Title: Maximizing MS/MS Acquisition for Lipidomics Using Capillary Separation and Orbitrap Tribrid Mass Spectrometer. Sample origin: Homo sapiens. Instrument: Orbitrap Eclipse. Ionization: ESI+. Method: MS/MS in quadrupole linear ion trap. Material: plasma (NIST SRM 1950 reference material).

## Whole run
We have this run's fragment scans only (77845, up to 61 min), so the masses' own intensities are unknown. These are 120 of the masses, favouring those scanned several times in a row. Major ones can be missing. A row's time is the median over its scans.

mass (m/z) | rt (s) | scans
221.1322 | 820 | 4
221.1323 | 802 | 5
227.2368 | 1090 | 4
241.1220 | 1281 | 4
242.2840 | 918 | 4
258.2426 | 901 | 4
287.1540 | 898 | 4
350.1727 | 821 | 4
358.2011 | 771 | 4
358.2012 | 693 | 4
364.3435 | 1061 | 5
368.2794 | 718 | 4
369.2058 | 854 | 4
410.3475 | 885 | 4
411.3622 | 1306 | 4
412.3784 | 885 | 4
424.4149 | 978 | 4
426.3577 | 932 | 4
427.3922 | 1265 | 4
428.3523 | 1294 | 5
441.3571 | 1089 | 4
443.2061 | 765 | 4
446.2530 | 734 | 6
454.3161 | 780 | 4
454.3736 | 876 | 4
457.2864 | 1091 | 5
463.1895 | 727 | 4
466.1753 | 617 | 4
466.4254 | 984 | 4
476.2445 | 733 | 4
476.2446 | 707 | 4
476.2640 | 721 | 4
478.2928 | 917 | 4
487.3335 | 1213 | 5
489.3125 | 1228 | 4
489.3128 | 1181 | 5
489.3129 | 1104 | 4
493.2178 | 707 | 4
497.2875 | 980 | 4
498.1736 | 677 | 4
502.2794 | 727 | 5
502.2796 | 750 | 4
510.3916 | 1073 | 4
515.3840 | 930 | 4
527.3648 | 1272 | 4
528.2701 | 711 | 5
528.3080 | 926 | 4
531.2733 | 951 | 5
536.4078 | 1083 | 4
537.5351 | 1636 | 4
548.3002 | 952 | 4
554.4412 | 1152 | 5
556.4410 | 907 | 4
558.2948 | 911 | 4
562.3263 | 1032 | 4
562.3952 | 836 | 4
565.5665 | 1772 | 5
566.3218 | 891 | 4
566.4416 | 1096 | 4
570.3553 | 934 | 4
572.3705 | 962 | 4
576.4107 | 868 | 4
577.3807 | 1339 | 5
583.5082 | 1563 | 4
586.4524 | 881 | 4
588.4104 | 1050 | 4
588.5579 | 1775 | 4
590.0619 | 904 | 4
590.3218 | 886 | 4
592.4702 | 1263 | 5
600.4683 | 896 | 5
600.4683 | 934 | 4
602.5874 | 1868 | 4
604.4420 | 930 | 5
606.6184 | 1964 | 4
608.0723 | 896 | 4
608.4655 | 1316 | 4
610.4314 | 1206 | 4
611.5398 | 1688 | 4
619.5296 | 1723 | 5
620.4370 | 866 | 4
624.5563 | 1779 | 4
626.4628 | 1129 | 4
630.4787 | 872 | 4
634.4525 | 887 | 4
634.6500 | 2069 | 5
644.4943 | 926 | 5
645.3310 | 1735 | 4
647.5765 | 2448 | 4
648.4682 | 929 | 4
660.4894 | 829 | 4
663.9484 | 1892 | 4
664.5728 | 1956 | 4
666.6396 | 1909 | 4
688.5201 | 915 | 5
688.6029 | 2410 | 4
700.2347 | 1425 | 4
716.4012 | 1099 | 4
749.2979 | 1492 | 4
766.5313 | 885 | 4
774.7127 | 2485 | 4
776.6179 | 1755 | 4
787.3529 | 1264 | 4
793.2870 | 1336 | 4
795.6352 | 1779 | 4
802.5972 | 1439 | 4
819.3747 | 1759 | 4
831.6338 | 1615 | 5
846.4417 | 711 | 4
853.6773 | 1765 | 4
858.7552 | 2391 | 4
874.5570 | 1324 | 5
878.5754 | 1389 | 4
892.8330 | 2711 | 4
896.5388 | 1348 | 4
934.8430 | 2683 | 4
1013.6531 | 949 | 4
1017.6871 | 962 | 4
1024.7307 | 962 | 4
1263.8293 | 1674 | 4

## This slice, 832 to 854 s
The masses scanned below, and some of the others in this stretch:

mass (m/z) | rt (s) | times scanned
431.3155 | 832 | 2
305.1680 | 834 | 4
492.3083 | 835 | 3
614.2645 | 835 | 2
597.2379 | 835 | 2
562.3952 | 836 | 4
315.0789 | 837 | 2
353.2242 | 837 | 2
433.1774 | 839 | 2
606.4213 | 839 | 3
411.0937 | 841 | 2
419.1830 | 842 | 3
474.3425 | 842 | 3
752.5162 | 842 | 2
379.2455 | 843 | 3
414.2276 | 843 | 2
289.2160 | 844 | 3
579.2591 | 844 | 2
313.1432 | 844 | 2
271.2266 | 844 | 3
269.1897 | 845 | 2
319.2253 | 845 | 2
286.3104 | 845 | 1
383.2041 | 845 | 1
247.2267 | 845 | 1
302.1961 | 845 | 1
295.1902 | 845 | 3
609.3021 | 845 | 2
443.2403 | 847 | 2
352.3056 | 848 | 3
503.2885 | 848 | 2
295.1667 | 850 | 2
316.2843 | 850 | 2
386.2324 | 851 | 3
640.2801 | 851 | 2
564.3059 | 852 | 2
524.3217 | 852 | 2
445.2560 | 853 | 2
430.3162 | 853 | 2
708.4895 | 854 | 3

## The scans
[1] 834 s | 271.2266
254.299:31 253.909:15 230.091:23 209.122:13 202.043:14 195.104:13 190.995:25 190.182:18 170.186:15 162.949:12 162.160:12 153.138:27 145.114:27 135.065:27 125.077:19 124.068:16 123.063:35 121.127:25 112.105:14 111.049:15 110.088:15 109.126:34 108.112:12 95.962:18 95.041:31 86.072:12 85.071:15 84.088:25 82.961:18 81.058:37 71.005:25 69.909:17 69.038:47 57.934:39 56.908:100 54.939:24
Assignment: Ion formula probably C16H31O3+. Another ion of the same compound would help confirm this. Much of the strong signal is not assigned to this ion.

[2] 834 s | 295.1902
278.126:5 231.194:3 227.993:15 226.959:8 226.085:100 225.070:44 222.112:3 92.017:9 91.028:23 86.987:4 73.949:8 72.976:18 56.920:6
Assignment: Likely siloxane background ion. This scan alone may not settle the call. Estimated probability 0.93.

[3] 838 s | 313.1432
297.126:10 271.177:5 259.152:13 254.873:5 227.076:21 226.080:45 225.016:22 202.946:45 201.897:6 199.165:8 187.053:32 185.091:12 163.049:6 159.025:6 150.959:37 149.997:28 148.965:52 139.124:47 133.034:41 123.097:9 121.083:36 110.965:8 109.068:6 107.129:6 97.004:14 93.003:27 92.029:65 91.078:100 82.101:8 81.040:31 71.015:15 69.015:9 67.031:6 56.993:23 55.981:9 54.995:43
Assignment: Composition C19H21O4+; not identified further. This scan alone may not settle the call. Much of the strong signal is not assigned to this ion.

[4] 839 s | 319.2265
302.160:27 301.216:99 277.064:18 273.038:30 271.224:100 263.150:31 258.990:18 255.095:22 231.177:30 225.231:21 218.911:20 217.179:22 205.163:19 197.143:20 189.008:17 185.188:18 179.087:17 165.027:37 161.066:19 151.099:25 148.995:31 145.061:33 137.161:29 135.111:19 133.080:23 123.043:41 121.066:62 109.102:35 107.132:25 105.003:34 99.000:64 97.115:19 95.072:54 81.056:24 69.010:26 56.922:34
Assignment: Ion formula probably C20H31O3+.

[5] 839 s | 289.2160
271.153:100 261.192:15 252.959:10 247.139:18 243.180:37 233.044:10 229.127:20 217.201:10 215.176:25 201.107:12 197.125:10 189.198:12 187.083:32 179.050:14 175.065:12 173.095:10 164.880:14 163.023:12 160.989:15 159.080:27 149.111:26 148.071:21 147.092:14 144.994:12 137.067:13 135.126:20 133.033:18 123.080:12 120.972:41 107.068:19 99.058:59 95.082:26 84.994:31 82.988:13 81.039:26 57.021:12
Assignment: Ion formula probably C19H29O2+. This scan alone may not settle the call. Much of the strong signal is not assigned to this ion.

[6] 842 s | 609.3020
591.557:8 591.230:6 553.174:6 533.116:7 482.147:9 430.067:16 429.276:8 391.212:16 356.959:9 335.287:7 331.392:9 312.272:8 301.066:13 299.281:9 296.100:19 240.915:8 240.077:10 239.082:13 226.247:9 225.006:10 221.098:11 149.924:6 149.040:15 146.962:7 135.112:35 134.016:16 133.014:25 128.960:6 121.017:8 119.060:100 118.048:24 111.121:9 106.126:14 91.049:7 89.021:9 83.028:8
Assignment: Not annotated.

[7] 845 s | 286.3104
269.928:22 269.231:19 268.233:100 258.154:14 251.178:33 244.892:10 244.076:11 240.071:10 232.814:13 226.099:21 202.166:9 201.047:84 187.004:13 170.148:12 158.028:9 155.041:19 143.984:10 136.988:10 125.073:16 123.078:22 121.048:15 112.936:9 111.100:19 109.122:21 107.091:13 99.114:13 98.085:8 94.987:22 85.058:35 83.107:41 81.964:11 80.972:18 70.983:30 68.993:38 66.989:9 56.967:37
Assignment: Ion formula probably C18H40NO+. Much of the strong signal is not assigned to this ion.

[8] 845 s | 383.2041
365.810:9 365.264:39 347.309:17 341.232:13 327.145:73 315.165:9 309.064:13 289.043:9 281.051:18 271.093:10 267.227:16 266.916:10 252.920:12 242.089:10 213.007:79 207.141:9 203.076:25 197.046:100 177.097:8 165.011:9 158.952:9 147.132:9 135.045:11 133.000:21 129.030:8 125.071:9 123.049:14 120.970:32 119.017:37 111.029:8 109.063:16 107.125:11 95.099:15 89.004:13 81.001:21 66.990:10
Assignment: Composition C18H32NaO7+; not identified further. This scan alone may not settle the call.

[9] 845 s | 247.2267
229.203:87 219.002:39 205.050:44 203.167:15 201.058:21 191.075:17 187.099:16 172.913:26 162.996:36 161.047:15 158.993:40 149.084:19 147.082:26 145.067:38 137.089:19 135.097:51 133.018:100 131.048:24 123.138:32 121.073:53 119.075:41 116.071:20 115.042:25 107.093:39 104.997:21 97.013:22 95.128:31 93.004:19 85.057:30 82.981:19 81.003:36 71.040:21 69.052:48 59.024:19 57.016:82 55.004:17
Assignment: Unknown.

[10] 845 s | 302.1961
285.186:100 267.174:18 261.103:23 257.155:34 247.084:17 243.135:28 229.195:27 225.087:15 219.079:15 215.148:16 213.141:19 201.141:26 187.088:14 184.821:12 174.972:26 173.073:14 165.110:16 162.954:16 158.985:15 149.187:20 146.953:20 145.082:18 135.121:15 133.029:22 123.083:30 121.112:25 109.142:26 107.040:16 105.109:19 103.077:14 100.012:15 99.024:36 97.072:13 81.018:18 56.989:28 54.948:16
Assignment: Ion formula probably C15H28NO5+. Much of the strong signal is not assigned to this ion.

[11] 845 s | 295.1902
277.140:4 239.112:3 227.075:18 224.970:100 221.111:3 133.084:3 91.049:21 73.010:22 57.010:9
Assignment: Likely siloxane background ion. This scan alone may not settle the call. Estimated probability 0.93.

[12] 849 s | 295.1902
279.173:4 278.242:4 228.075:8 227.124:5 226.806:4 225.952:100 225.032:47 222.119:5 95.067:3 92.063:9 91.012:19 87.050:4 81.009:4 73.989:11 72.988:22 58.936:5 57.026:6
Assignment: Likely siloxane background ion. This scan alone may not settle the call. Estimated probability 0.93.

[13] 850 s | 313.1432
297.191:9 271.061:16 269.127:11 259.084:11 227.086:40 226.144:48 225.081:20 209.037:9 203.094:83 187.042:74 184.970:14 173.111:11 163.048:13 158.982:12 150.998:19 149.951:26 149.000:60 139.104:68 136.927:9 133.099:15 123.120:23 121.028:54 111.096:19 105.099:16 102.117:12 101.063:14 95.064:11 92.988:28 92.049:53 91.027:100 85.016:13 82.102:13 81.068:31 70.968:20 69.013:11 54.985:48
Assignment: Composition C19H21O4+; not identified further. This scan alone may not settle the call. Much of the strong signal is not assigned to this ion.

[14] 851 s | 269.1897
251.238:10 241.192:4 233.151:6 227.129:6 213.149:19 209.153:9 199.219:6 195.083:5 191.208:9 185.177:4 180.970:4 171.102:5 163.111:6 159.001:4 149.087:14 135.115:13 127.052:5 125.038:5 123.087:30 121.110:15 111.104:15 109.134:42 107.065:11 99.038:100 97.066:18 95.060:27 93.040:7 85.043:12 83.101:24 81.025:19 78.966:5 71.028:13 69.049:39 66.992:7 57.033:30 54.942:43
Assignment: Not annotated.

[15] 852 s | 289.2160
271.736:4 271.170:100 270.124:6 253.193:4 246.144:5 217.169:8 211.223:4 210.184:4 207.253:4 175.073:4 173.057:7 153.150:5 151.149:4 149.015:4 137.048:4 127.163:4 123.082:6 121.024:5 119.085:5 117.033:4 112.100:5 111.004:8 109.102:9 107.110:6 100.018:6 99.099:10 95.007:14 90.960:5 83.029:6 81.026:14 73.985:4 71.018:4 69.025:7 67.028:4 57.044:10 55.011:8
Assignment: Ion formula probably C19H29O2+. This scan alone may not settle the call. Much of the strong signal is not assigned to this ion.

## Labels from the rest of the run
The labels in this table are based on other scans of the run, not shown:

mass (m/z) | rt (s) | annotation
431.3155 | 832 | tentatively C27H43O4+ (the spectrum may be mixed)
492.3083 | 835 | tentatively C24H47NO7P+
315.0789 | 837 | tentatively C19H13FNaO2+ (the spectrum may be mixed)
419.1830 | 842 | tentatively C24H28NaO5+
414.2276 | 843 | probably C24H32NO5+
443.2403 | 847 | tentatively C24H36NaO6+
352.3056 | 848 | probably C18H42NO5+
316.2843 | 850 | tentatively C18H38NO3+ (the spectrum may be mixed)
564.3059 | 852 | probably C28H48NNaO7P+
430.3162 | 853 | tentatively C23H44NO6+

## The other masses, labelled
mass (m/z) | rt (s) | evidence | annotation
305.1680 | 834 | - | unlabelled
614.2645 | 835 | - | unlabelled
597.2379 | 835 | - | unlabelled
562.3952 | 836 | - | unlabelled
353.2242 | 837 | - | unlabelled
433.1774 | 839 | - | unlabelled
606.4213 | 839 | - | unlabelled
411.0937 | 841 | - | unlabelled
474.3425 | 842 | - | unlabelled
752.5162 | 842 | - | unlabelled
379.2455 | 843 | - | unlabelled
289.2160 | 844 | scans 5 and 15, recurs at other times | tentatively C19H29O2+ (the spectrum may be mixed) (perhaps background, or a peak's tail)
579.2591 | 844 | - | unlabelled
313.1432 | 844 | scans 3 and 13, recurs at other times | probably C19H21O4+ (the spectrum may be mixed) (perhaps background, or a peak's tail)
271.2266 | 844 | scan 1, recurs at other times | tentatively C16H31O3+ (the spectrum may be mixed) (perhaps background, or a peak's tail)
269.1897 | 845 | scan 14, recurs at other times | unlabelled (perhaps background, or a peak's tail)
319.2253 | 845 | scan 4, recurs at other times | tentatively C20H31O3+ (perhaps background, or a peak's tail)
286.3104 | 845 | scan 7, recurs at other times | tentatively C18H40NO+ (the spectrum may be mixed) (perhaps background, or a peak's tail)
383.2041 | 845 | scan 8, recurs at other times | probably C18H32NaO7+ (perhaps background, or a peak's tail)
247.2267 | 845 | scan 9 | unlabelled
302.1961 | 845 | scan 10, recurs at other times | tentatively C15H28NO5+ (the spectrum may be mixed) (perhaps background, or a peak's tail)
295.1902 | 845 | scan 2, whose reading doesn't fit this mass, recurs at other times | unlabelled (perhaps background, or a peak's tail)
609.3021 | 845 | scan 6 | unlabelled
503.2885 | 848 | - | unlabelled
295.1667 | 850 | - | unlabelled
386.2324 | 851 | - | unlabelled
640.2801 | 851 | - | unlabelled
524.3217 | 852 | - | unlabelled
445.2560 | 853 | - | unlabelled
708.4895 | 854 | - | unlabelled